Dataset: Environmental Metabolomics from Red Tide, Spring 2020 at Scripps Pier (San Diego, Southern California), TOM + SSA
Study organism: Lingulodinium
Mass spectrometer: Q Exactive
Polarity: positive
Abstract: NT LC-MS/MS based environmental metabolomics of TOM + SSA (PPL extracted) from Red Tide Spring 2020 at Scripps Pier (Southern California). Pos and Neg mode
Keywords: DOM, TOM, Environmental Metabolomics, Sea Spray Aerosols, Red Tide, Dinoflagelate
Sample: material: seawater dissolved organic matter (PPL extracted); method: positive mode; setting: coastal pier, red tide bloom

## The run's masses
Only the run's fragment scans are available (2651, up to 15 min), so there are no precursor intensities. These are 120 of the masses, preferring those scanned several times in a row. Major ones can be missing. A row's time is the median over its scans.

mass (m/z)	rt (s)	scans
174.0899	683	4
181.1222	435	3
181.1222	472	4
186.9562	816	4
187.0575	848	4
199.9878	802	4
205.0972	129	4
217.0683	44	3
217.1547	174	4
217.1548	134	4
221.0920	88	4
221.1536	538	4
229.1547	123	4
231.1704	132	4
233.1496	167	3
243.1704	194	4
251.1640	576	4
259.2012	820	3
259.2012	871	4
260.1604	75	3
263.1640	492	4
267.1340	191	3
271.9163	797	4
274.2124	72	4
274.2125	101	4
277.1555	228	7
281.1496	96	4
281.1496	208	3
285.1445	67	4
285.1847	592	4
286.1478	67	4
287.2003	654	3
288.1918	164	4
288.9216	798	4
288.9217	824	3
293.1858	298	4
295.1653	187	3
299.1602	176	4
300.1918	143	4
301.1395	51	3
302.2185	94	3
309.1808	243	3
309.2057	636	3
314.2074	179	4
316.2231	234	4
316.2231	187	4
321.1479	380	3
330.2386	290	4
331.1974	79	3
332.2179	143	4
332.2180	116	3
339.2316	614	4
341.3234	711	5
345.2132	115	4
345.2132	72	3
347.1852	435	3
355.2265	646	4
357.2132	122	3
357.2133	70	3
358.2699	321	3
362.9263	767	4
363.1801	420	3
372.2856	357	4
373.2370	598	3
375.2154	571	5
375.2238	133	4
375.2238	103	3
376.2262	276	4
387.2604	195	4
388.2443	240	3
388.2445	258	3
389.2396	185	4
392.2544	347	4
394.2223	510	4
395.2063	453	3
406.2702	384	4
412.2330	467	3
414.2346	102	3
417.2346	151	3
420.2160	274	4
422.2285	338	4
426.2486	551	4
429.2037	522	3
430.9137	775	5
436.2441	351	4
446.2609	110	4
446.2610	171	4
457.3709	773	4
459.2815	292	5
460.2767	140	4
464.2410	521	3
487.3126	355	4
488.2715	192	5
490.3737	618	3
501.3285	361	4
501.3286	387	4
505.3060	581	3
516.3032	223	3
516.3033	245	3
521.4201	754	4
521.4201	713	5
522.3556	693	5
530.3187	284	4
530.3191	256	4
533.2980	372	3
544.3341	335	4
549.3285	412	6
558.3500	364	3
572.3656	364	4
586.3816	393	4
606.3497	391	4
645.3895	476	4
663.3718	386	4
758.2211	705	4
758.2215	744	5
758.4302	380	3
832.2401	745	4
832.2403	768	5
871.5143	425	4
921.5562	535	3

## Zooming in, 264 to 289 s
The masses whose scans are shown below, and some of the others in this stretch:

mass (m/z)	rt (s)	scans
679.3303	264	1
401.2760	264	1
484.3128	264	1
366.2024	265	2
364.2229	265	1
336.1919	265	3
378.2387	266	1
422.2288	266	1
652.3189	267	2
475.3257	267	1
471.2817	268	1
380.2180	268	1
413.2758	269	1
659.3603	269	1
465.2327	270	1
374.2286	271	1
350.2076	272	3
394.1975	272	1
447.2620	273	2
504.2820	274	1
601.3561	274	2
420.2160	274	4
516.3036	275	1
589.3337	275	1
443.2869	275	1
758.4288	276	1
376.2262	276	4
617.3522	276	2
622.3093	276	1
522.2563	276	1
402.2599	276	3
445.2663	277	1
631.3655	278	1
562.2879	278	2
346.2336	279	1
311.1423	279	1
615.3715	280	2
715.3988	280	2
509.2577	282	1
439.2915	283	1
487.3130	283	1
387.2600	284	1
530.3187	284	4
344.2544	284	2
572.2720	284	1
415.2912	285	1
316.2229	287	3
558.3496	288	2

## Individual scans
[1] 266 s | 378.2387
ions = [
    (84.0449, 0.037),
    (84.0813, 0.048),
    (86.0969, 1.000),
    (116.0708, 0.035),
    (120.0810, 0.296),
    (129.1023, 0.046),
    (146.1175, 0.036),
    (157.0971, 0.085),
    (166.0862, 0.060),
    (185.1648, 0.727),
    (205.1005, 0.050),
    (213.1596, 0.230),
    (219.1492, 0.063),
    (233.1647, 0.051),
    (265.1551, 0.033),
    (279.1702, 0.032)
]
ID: [M+H]+ of C20H31N3O4; a weak lead is Ile-Val-Phe, CCC(C)C(N)C(=O)NC(C(=O)NC(Cc1ccccc1)C(=O)O)C(C)C or something close to it.
Structure candidates for C20H31N3O4 [M+H]+, most likely first: 13% Ile-Val-Phe, CCC(C)C(N)C(=O)NC(C(=O)NC(Cc1ccccc1)C(=O)O)C(C)C | 10% Leu-Val-Phe, CC(C)CC(N)C(=O)NC(C(=O)NC(Cc1ccccc1)C(=O)O)C(C)C | 7% Val-Leu-Phe, CC(C)CC(NC(=O)C(N)C(C)C)C(=O)NC(Cc1ccccc1)C(=O)O | 6% Val-Ile-Phe, CCC(C)C(NC(=O)C(N)C(C)C)C(=O)NC(Cc1ccccc1)C(=O)O | 64% not listed
Annotated peaks: 233.1647 C14H21N2O+ | 219.1492 C13H19N2O+ | 213.1596 C11H21N2O2+ | 205.1005 C16H13+ | 185.1648 C10H21N2O+ | 166.0862 C9H12NO2+ | 157.0971 C7H13N2O2+ | 86.0969 C5H12N+ | 84.0813 C5H10N+

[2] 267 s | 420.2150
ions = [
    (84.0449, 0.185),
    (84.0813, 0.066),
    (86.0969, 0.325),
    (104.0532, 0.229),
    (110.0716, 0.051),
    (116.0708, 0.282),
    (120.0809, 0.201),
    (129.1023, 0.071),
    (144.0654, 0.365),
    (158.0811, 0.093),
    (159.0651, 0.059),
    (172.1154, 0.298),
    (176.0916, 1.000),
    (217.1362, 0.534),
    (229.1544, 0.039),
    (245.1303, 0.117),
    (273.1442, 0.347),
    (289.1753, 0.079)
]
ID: C18H34N3O6S+; most likely C18H33N3O6S as [M+H]+. No structure assigned.
Annotated peaks: 289.1753 C13H25N2O5+ | 273.1442 C12H21N2O5+ | 217.1362 C10H21N2OS+ | 176.0916 C7H14NO4+ | 172.1154 C9H18NS+ | 159.0651 C7H11O4+ | 158.0811 C7H12NO3+ | 144.0654 C6H10NO3+ | 116.0708 C5H10NO2+ | 110.0716 C5H8N3+ | 104.0532 C4H10NS+ | 86.0969 C5H12N+ | 84.0813 C5H10N+ | 84.0449 C4H6NO+

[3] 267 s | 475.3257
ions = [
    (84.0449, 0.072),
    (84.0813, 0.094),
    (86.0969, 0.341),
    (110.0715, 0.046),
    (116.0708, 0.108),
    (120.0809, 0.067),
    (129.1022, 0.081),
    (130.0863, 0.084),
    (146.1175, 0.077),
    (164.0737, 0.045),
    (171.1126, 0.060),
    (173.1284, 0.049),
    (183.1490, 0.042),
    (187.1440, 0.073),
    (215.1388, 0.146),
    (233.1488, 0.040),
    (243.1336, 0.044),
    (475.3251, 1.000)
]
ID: [M+Na]+ of C24H44N4O4; a weak lead is O=C1CCCCCNC(=O)CCCCCNC(=O)CCCCCNC(=O)CCCCCN1 or something close to it. This ion alone may not settle the call.
Annotated peaks: 475.3251 precursor | 243.1336 C11H19N2O4+ | 233.1488 C10H21N2O4+ | 215.1388 C10H19N2O3+ | 187.1440 C9H19N2O2+ | 183.1490 C10H19N2O+ | 173.1284 C8H17N2O2+ | 171.1126 C8H15N2O2+ | 146.1175 C7H16NO2+ | 130.0863 C6H12NO2+ | 116.0708 C5H10NO2+ | 110.0715 C5H8N3+ | 86.0969 C5H12N+ | 84.0813 C5H10N+ | 84.0449 C4H6NO+

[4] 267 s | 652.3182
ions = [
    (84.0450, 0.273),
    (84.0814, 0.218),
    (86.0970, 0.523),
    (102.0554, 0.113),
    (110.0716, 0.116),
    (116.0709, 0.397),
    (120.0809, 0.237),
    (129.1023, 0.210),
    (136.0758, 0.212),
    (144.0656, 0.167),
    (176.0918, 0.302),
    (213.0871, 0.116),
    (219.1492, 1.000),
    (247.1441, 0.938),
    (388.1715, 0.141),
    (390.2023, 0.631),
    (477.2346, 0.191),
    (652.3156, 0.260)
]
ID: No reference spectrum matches. Ranked ion formulas (unconfirmed): C30H46N5O11+, score 0.08. Fragments with one fitting formula: 144.0656 C6H10NO3+, 136.0758 C8H10NO+, 116.0709 C5H10NO2+, 110.0716 C5H8N3+, 102.0554 C4H8NO2+, 86.0970 C5H12N+, 84.0814 C5H10N+. Commonly read as 136.0758 (tyrosine immonium), 86.0970 (leucine or isoleucine immonium), 84.0814 (lysine or pipecolate immonium), though other structures fit.

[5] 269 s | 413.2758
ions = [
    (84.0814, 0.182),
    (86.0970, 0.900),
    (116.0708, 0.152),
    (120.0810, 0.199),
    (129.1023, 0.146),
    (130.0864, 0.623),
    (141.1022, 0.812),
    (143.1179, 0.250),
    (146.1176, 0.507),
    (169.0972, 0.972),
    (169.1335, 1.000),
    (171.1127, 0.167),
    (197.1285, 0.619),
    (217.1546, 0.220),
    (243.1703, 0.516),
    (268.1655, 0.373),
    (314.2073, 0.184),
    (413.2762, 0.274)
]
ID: C20H37N4O5+; most likely C20H36N4O5 as [M+H]+. No structure assigned.
Annotated peaks: 413.2762 precursor | 314.2073 C15H28N3O4+ (C5H9NO lost) | 268.1655 C13H22N3O3+ | 243.1703 C12H23N2O3+ | 217.1546 C10H21N2O3+ | 197.1285 C10H17N2O2+ | 171.1127 C8H15N2O2+ | 169.1335 C9H17N2O+ | 169.0972 C8H13N2O2+ | 146.1176 C7H16NO2+ | 143.1179 C7H15N2O+ | 141.1022 C7H13N2O+ | 130.0864 C6H12NO2+ | 116.0708 C5H10NO2+ | 86.0970 C5H12N+ | 84.0814 C5H10N+

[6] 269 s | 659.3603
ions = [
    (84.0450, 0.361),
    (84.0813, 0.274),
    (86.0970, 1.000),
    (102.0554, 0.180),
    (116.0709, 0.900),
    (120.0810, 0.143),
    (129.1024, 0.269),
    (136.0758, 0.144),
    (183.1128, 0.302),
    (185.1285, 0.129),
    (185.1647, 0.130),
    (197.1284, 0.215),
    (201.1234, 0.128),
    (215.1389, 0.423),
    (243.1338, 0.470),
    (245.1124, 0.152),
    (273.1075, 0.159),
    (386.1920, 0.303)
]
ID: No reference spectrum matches. Formula: undetermined. Fragments with one fitting formula: 136.0758 C8H10NO+, 116.0709 C5H10NO2+, 102.0554 C4H8NO2+, 86.0970 C5H12N+, 84.0813 C5H10N+, 84.0450 C4H6NO+. Commonly read as 86.0970 (leucine or isoleucine immonium), 84.0813 (lysine or pipecolate immonium), 84.0450 (glutamate or glutamine fragment), though other structures fit.

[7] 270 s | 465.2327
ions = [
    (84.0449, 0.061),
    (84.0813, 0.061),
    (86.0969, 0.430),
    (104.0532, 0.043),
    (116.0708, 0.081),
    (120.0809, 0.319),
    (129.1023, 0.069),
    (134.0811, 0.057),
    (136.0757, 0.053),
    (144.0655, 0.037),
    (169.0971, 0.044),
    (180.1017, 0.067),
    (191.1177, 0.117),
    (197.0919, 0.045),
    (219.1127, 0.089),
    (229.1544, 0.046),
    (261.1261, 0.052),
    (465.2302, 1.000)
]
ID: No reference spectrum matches. Formula: undetermined. Fragments with one fitting formula: 169.0971 C8H13N2O2+, 144.0655 C6H10NO3+, 136.0757 C8H10NO+, 134.0811 C5H12NO3+, 116.0708 C5H10NO2+, 86.0969 C5H12N+, 84.0813 C5H10N+, 84.0449 C4H6NO+. Commonly read as 86.0969 (leucine or isoleucine immonium), though other structures fit.

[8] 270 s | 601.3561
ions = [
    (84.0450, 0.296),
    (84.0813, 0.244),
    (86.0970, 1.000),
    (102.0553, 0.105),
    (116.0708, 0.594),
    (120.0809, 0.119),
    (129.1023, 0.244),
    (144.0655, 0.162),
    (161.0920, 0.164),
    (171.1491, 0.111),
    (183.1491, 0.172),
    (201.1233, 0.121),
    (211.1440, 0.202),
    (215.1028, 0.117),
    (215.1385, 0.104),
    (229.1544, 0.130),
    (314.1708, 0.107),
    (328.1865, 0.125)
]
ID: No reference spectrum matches. Ranked ion formulas (unconfirmed): C27H49N6O9+, score 0.10. Fragments with one fitting formula: 171.1491 C9H19N2O+, 161.0920 C6H13N2O3+, 144.0655 C6H10NO3+, 116.0708 C5H10NO2+, 102.0553 C4H8NO2+, 86.0970 C5H12N+, 84.0813 C5H10N+, 84.0450 C4H6NO+. Commonly read as 86.0970 (leucine or isoleucine immonium), 84.0813 (lysine or pipecolate immonium), 84.0450 (glutamate or glutamine fragment), though other structures fit.

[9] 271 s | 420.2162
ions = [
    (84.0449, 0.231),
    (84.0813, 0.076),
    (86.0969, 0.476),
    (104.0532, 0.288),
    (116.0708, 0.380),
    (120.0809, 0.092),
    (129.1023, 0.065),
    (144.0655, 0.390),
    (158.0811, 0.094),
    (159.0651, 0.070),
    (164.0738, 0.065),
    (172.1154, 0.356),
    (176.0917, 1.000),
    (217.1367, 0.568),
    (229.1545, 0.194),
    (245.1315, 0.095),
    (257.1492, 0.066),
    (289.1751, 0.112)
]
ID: C18H34N3O6S+; most likely C18H33N3O6S as [M+H]+. No structure assigned.
Annotated peaks: 289.1751 C13H25N2O5+ | 257.1492 C12H21N2O4+ | 245.1315 C11H21N2O2S+ | 229.1545 C11H21N2O3+ | 217.1367 C10H21N2OS+ | 176.0917 C7H14NO4+ | 172.1154 C9H18NS+ | 164.0738 C6H14NO2S+ | 159.0651 C7H11O4+ | 158.0811 C7H12NO3+ | 144.0655 C6H10NO3+ | 116.0708 C5H10NO2+ | 104.0532 C4H10NS+ | 86.0969 C5H12N+ | 84.0813 C5H10N+ | 84.0449 C4H6NO+

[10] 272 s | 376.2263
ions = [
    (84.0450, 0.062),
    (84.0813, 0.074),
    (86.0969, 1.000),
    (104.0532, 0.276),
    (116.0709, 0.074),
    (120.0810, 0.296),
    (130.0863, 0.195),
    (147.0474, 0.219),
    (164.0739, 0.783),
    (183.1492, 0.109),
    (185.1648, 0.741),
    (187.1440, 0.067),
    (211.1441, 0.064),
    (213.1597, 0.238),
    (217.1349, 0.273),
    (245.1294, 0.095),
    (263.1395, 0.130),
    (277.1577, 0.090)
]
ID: C17H34N3O4S+; most likely C17H33N3O4S as [M+H]+. No structure assigned.
Annotated peaks: 277.1577 C12H25N2O3S+ (C5H9NO lost) | 213.1597 C11H21N2O2+ | 211.1441 C11H19N2O2+ | 187.1440 C9H19N2O2+ | 185.1648 C10H21N2O+ | 183.1492 C10H19N2O+ | 164.0739 C6H14NO2S+ | 147.0474 C6H11O2S+ | 130.0863 C6H12NO2+ | 116.0709 C5H10NO2+ | 104.0532 C4H10NS+ | 86.0969 C5H12N+ | 84.0813 C5H10N+ | 84.0450 C4H6NO+

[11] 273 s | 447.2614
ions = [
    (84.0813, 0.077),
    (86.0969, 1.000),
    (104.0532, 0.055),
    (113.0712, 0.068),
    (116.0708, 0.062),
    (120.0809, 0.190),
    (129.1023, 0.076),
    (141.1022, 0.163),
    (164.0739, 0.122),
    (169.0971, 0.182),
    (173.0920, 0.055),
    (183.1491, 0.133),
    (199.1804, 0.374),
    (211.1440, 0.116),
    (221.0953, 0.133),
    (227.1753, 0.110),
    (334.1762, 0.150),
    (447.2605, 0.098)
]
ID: Best ion formula, uncertain: C23H35N4O5+. This scan alone may not settle the call.
Annotated peaks: 447.2605 precursor | 334.1762 C17H24N3O4+ | 227.1753 C12H23N2O2+ | 211.1440 C11H19N2O2+ | 199.1804 C11H23N2O+ | 183.1491 C10H19N2O+ | 173.0920 C7H13N2O3+ | 169.0971 C8H13N2O2+ | 141.1022 C7H13N2O+ | 116.0708 C5H10NO2+ | 113.0712 C5H9N2O+ | 86.0969 C5H12N+ | 84.0813 C5H10N+

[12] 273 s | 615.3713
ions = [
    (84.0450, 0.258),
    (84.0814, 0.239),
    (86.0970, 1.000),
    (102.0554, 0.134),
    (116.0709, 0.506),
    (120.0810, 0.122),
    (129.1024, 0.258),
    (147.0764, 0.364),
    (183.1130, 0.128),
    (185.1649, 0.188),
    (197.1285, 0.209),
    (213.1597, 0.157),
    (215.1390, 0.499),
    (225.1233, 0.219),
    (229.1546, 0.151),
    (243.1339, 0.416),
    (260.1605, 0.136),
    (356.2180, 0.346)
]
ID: Best ion formula, uncertain: C28H51N6O9+.
Annotated peaks: 356.2180 C17H30N3O5+ | 260.1605 C11H22N3O4+ | 243.1339 C11H19N2O4+ | 229.1546 C11H21N2O3+ | 225.1233 C11H17N2O3+ | 215.1390 C10H19N2O3+ | 213.1597 C11H21N2O2+ | 197.1285 C10H17N2O2+ | 185.1649 C10H21N2O+ | 183.1130 C9H15N2O2+ | 147.0764 C5H11N2O3+ | 116.0709 C5H10NO2+ | 102.0554 C4H8NO2+ | 86.0970 C5H12N+ | 84.0814 C5H10N+ | 84.0450 C4H6NO+

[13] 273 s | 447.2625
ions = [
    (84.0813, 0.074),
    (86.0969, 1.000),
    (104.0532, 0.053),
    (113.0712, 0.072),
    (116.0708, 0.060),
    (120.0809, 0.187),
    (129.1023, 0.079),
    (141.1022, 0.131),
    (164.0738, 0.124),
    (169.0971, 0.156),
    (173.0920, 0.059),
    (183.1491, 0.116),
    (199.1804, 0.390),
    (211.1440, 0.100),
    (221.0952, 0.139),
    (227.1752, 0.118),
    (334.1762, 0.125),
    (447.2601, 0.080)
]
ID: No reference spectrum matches. Formula: undetermined. Fragments with one fitting formula: 173.0920 C7H13N2O3+, 169.0971 C8H13N2O2+, 141.1022 C7H13N2O+, 116.0708 C5H10NO2+, 113.0712 C5H9N2O+, 86.0969 C5H12N+, 84.0813 C5H10N+. Commonly read as 86.0969 (leucine or isoleucine immonium), though other structures fit.

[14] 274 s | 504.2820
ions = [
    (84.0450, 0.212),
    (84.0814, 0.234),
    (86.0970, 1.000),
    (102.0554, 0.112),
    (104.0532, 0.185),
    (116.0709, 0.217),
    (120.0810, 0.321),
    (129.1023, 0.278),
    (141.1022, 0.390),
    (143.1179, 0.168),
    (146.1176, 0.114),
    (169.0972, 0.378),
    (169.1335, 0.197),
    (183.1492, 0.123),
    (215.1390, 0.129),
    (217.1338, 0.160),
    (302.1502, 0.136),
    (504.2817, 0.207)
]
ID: Best ion formula, uncertain: C25H38N5O6+. The call may need more than this one scan.
Annotated peaks: 504.2817 precursor | 302.1502 C16H20N3O3+ | 217.1338 C13H17N2O+ | 215.1390 C10H19N2O3+ | 183.1492 C10H19N2O+ | 169.1335 C9H17N2O+ | 169.0972 C8H13N2O2+ | 146.1176 C7H16NO2+ | 143.1179 C7H15N2O+ | 141.1022 C7H13N2O+ | 116.0709 C5H10NO2+ | 102.0554 C4H8NO2+ | 86.0970 C5H12N+ | 84.0814 C5H10N+ | 84.0450 C4H6NO+

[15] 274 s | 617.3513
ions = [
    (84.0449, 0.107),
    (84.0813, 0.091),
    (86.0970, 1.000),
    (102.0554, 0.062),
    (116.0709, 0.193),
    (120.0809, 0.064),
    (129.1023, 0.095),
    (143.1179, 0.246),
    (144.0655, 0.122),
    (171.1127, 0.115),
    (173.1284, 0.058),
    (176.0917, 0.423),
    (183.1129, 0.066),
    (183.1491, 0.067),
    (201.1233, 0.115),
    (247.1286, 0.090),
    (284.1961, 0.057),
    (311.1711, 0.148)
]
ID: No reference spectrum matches. Formula: undetermined. Fragments with one fitting formula: 173.1284 C8H17N2O2+, 171.1127 C8H15N2O2+, 144.0655 C6H10NO3+, 143.1179 C7H15N2O+, 116.0709 C5H10NO2+, 102.0554 C4H8NO2+, 86.0970 C5H12N+, 84.0813 C5H10N+, 84.0449 C4H6NO+. Commonly read as 86.0970 (leucine or isoleucine immonium), though other structures fit.

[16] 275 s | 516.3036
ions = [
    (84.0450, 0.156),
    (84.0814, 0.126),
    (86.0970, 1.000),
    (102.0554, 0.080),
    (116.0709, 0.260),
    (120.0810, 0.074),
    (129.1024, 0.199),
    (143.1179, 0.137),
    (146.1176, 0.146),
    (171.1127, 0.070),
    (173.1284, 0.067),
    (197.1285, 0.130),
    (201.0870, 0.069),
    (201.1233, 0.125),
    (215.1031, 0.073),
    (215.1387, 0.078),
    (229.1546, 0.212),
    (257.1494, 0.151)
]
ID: Best ion formula, uncertain: C23H42N5O8+. This scan alone may not settle the call.
Annotated peaks: 257.1494 C12H21N2O4+ | 229.1546 C11H21N2O3+ | 215.1387 C10H19N2O3+ | 215.1031 C9H15N2O4+ | 201.1233 C9H17N2O3+ | 201.0870 C8H13N2O4+ | 197.1285 C10H17N2O2+ | 173.1284 C8H17N2O2+ | 171.1127 C8H15N2O2+ | 146.1176 C7H16NO2+ | 143.1179 C7H15N2O+ | 116.0709 C5H10NO2+ | 102.0554 C4H8NO2+ | 86.0970 C5H12N+ | 84.0814 C5H10N+ | 84.0450 C4H6NO+

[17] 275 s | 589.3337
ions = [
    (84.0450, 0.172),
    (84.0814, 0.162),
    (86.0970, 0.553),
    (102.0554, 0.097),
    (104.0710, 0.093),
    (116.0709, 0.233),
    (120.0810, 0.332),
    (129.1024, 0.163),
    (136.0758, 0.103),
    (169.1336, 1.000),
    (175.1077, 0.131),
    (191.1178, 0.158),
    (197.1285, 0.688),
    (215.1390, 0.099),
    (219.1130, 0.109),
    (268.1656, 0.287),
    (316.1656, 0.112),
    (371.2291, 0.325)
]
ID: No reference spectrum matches. Formula: undetermined. Fragments with one fitting formula: 169.1336 C9H17N2O+, 136.0758 C8H10NO+, 116.0709 C5H10NO2+, 104.0710 C4H10NO2+, 102.0554 C4H8NO2+, 86.0970 C5H12N+. Commonly read as 86.0970 (leucine or isoleucine immonium), though other structures fit.

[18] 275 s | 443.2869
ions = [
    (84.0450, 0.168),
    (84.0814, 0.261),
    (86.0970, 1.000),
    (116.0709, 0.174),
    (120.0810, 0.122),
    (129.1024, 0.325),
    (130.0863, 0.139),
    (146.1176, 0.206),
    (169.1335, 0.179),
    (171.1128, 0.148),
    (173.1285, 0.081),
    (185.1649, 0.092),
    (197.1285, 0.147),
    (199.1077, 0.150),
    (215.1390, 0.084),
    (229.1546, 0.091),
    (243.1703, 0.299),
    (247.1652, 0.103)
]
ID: C21H39N4O6+; most likely C21H38N4O6 as [M+H]+. No structure assigned. This scan alone may not settle the call.
Annotated peaks: 247.1652 C11H23N2O4+ | 243.1703 C12H23N2O3+ | 229.1546 C11H21N2O3+ | 215.1390 C10H19N2O3+ | 199.1077 C9H15N2O3+ | 197.1285 C10H17N2O2+ | 185.1649 C10H21N2O+ | 173.1285 C8H17N2O2+ | 171.1128 C8H15N2O2+ | 169.1335 C9H17N2O+ | 146.1176 C7H16NO2+ | 130.0863 C6H12NO2+ | 116.0709 C5H10NO2+ | 86.0970 C5H12N+ | 84.0814 C5H10N+ | 84.0450 C4H6NO+

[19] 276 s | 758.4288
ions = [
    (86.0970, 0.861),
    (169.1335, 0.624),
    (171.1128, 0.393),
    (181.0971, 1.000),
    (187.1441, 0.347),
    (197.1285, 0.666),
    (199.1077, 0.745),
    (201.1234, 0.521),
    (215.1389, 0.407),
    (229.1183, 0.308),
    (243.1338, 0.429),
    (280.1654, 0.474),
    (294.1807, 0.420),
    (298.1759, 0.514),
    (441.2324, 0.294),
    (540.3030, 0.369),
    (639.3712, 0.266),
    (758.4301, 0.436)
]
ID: C34H60N7O12+; most likely C34H59N7O12 as [M+H]+. No structure assigned.
Annotated peaks: 758.4301 precursor | 639.3712 C30H51N6O9+ | 298.1759 C14H24N3O4+ | 294.1807 C15H24N3O3+ | 280.1654 C14H22N3O3+ | 243.1338 C11H19N2O4+ | 229.1183 C10H17N2O4+ | 215.1389 C10H19N2O3+ | 201.1234 C9H17N2O3+ | 199.1077 C9H15N2O3+ | 197.1285 C10H17N2O2+ | 187.1441 C9H19N2O2+ | 181.0971 C9H13N2O2+ | 171.1128 C8H15N2O2+ | 169.1335 C9H17N2O+ | 86.0970 C5H12N+

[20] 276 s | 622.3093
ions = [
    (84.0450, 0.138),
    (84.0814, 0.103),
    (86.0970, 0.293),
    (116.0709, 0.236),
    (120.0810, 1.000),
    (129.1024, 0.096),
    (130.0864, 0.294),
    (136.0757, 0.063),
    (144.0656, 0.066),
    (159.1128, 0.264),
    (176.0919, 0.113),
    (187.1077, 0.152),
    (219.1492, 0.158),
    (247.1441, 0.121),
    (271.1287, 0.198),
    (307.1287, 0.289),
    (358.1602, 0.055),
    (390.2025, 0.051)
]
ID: C29H44N5O10+; most likely C29H43N5O10 as [M+H]+. No structure assigned.
Annotated peaks: 390.2025 C20H28N3O5+ | 358.1602 C15H24N3O7+ | 307.1287 C15H19N2O5+ | 271.1287 C12H19N2O5+ | 247.1441 C14H19N2O2+ | 219.1492 C13H19N2O+ | 187.1077 C8H15N2O3+ | 176.0919 C7H14NO4+ | 159.1128 C7H15N2O2+ | 144.0656 C6H10NO3+ | 136.0757 C8H10NO+ | 130.0864 C6H12NO2+ | 116.0709 C5H10NO2+ | 86.0970 C5H12N+ | 84.0814 C5H10N+ | 84.0450 C4H6NO+

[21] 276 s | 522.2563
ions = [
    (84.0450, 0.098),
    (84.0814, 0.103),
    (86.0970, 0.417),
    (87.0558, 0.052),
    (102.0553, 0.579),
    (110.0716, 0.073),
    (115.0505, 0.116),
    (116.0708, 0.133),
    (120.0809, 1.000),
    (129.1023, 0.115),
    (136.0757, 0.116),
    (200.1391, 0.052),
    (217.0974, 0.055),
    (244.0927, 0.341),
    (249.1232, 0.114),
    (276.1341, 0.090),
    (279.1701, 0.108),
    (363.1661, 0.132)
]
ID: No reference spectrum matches. Formula: undetermined. Fragments with one fitting formula: 136.0757 C8H10NO+, 116.0708 C5H10NO2+, 115.0505 C4H7N2O2+, 110.0716 C5H8N3+, 102.0553 C4H8NO2+, 87.0558 C3H7N2O+, 86.0970 C5H12N+, 84.0814 C5H10N+, 84.0450 C4H6NO+. Commonly read as 86.0970 (leucine or isoleucine immonium), though other structures fit.

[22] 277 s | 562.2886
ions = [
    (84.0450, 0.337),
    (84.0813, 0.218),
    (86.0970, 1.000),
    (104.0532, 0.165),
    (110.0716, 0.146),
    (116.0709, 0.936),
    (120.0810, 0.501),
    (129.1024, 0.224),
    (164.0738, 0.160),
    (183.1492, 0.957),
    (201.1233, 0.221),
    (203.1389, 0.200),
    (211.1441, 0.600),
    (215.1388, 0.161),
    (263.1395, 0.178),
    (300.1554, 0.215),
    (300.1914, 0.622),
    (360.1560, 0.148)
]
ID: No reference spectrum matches. Formula: undetermined. Fragments with one fitting formula: 116.0709 C5H10NO2+, 110.0716 C5H8N3+, 86.0970 C5H12N+, 84.0813 C5H10N+, 84.0450 C4H6NO+. Commonly read as 86.0970 (leucine or isoleucine immonium), 84.0813 (lysine or pipecolate immonium), 84.0450 (glutamate or glutamine fragment), though other structures fit.

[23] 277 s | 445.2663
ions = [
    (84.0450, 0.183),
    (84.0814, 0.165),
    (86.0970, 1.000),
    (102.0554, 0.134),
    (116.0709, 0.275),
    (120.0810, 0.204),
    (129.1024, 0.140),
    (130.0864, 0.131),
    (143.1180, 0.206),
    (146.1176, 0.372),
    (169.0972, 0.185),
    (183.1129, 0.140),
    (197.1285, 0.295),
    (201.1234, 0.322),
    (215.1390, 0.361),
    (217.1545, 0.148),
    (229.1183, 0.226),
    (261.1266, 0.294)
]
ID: C20H37N4O7+; most likely C20H36N4O7 as [M+H]+. No structure assigned. This scan alone may not settle the call.
Annotated peaks: 229.1183 C10H17N2O4+ | 217.1545 C10H21N2O3+ | 215.1390 C10H19N2O3+ | 201.1234 C9H17N2O3+ | 197.1285 C10H17N2O2+ | 183.1129 C9H15N2O2+ | 169.0972 C8H13N2O2+ | 146.1176 C7H16NO2+ | 143.1180 C7H15N2O+ | 130.0864 C6H12NO2+ | 116.0709 C5H10NO2+ | 102.0554 C4H8NO2+ | 86.0970 C5H12N+ | 84.0814 C5H10N+ | 84.0450 C4H6NO+

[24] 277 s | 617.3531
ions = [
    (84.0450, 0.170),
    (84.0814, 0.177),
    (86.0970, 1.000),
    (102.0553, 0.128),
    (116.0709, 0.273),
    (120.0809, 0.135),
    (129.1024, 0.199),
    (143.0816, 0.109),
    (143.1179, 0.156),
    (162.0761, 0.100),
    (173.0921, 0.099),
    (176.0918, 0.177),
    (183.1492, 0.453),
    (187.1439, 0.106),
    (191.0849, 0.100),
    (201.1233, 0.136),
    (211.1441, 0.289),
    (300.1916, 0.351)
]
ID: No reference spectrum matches. Formula: undetermined. Fragments with one fitting formula: 173.0921 C7H13N2O3+, 162.0761 C6H12NO4+, 143.1179 C7H15N2O+, 143.0816 C6H11N2O2+, 116.0709 C5H10NO2+, 102.0553 C4H8NO2+, 86.0970 C5H12N+, 84.0814 C5H10N+, 84.0450 C4H6NO+. Commonly read as 86.0970 (leucine or isoleucine immonium), 84.0814 (lysine or pipecolate immonium), 84.0450 (glutamate or glutamine fragment), though other structures fit.

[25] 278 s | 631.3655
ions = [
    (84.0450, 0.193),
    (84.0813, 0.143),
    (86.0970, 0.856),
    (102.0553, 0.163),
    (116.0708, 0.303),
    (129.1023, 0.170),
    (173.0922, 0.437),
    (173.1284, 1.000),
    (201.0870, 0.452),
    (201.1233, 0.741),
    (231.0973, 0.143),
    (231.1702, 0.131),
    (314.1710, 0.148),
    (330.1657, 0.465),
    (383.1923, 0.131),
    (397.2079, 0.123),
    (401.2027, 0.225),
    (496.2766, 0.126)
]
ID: C28H51N6O10+; most likely C28H50N6O10 as [M+H]+. No structure assigned.
Annotated peaks: 496.2766 C23H38N5O7+ | 401.2027 C17H29N4O7+ | 330.1657 C14H24N3O6+ | 314.1710 C14H24N3O5+ | 231.1702 C11H23N2O3+ | 231.0973 C9H15N2O5+ | 201.1233 C9H17N2O3+ | 201.0870 C8H13N2O4+ | 173.1284 C8H17N2O2+ | 173.0922 C7H13N2O3+ | 116.0708 C5H10NO2+ | 102.0553 C4H8NO2+ | 86.0970 C5H12N+ | 84.0813 C5H10N+ | 84.0450 C4H6NO+

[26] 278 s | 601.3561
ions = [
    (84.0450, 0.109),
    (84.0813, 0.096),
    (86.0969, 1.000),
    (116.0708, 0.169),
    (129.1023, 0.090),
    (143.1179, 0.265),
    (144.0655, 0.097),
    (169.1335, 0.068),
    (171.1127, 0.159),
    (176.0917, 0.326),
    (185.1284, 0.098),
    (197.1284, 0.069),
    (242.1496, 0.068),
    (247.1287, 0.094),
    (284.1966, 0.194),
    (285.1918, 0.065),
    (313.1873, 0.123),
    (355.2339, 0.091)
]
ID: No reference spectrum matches. Ranked ion formulas (unconfirmed): C27H49N6O9+, score 0.11. Fragments with one fitting formula: 171.1127 C8H15N2O2+, 169.1335 C9H17N2O+, 144.0655 C6H10NO3+, 143.1179 C7H15N2O+, 116.0708 C5H10NO2+, 86.0969 C5H12N+, 84.0813 C5H10N+, 84.0450 C4H6NO+. Commonly read as 86.0969 (leucine or isoleucine immonium), though other structures fit.

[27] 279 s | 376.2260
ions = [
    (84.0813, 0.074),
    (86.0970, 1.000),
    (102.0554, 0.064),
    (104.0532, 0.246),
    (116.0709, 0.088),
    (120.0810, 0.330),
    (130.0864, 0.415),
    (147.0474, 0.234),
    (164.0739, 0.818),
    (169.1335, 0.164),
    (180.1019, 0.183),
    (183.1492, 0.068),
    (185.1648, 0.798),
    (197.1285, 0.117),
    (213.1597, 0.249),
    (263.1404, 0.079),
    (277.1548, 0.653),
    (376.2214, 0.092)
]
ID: C17H34N3O4S+; most likely C17H33N3O4S as [M+H]+. No structure assigned.
Annotated peaks: 213.1597 C11H21N2O2+ | 197.1285 C10H17N2O2+ | 185.1648 C10H21N2O+ | 183.1492 C10H19N2O+ | 180.1019 C10H14NO2+ | 169.1335 C9H17N2O+ | 164.0739 C6H14NO2S+ | 147.0474 C6H11O2S+ | 130.0864 C6H12NO2+ | 116.0709 C5H10NO2+ | 104.0532 C4H10NS+ | 102.0554 C4H8NO2+ | 86.0970 C5H12N+ | 84.0813 C5H10N+

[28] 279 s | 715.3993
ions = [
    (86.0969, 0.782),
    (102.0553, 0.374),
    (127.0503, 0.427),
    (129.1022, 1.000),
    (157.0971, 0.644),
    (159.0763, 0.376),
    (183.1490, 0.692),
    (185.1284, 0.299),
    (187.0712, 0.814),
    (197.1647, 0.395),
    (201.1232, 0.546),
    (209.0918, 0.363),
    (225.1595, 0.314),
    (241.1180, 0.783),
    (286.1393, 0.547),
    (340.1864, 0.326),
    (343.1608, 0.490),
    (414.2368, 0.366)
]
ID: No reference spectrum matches. Formula: undetermined. Fragments with one fitting formula: 159.0763 C6H11N2O3+, 157.0971 C7H13N2O2+, 127.0503 C5H7N2O2+, 102.0553 C4H8NO2+, 86.0969 C5H12N+. Commonly read as 86.0969 (leucine or isoleucine immonium), though other structures fit.

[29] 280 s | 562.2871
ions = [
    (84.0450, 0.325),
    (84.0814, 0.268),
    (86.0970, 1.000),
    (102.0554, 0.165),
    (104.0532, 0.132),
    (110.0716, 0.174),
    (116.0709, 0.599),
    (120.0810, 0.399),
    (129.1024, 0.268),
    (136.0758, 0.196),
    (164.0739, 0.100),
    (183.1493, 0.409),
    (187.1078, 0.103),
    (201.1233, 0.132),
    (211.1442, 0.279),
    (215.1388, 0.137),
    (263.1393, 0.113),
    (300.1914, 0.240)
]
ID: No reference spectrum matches. Ranked ion formulas (unconfirmed): C27H40N5O8+, score 0.15. Fragments with one fitting formula: 136.0758 C8H10NO+, 116.0709 C5H10NO2+, 110.0716 C5H8N3+, 102.0554 C4H8NO2+, 86.0970 C5H12N+. Commonly read as 136.0758 (tyrosine immonium), 110.0716 (histidine immonium), 86.0970 (leucine or isoleucine immonium), though other structures fit.

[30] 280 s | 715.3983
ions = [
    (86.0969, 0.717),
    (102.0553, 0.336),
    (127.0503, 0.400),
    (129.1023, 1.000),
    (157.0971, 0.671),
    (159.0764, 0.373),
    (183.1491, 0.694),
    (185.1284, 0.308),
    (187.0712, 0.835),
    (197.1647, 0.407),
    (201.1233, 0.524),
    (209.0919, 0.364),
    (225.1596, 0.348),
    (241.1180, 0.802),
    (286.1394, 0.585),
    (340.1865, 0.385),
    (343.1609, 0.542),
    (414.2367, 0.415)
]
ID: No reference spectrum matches. Formula: undetermined. Fragments with one fitting formula: 159.0764 C6H11N2O3+, 157.0971 C7H13N2O2+, 127.0503 C5H7N2O2+, 102.0553 C4H8NO2+, 86.0969 C5H12N+. Commonly read as 86.0969 (leucine or isoleucine immonium), though other structures fit.

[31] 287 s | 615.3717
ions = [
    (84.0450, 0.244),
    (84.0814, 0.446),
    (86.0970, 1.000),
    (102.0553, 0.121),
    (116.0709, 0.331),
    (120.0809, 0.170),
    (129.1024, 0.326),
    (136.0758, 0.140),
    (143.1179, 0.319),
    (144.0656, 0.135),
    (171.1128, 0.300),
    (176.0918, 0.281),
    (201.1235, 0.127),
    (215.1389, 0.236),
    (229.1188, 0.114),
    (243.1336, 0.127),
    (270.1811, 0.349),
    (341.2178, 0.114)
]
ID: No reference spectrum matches. Ranked ion formulas (unconfirmed): C28H51N6O9+, score 0.15. Fragments with one fitting formula: 171.1128 C8H15N2O2+, 144.0656 C6H10NO3+, 143.1179 C7H15N2O+, 136.0758 C8H10NO+, 116.0709 C5H10NO2+, 102.0553 C4H8NO2+, 86.0970 C5H12N+, 84.0814 C5H10N+, 84.0450 C4H6NO+. Commonly read as 86.0970 (leucine or isoleucine immonium), 84.0814 (lysine or pipecolate immonium), 84.0450 (glutamate or glutamine fragment), though other structures fit.

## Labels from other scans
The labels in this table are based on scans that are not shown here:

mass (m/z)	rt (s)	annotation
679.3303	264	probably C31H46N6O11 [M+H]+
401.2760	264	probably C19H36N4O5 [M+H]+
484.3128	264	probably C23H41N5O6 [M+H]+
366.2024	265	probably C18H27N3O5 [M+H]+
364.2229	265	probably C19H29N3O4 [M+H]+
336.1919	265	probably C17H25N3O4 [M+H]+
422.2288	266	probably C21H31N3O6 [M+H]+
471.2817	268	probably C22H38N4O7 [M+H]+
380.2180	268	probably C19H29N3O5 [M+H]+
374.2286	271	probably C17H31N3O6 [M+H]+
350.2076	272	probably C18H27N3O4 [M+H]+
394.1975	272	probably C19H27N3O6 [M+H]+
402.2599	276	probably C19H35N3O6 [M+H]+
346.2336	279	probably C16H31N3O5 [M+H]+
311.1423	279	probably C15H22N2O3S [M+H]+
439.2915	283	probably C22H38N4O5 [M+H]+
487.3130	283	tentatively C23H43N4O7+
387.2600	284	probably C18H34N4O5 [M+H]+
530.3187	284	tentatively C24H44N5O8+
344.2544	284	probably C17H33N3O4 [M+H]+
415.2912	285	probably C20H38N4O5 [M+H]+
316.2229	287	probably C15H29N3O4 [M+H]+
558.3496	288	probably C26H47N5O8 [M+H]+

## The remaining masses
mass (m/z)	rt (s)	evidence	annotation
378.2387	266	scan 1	tentatively Ile-Val-Phe or an isomer, C20H31N3O4 [M+H]+
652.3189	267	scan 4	unknown
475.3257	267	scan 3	tentatively O=C1CCCCCNC(=O)CCCCCNC(=O)CCCCCNC(=O)CCCCCN1 or an isomer, C24H44N4O4 [M+Na]+, usually a lab contaminant
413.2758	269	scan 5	probably C20H36N4O5 [M+H]+
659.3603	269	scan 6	unknown
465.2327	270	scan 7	unknown
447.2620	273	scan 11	tentatively C23H35N4O5+
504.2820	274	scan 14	tentatively C25H38N5O6+
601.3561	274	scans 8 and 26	unknown
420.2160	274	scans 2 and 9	probably C18H33N3O6S [M+H]+
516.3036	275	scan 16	tentatively C23H42N5O8+
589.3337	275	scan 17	unknown
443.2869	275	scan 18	probably C21H38N4O6 [M+H]+
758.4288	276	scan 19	probably C34H59N7O12 [M+H]+
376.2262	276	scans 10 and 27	probably C17H33N3O4S [M+H]+
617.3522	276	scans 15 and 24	unknown
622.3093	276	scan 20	probably C29H43N5O10 [M+H]+
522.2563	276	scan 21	unknown
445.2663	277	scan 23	probably C20H36N4O7 [M+H]+
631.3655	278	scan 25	probably C28H50N6O10 [M+H]+
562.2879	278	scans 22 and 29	unknown
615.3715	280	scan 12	tentatively C28H51N6O9+
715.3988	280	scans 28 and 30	unknown
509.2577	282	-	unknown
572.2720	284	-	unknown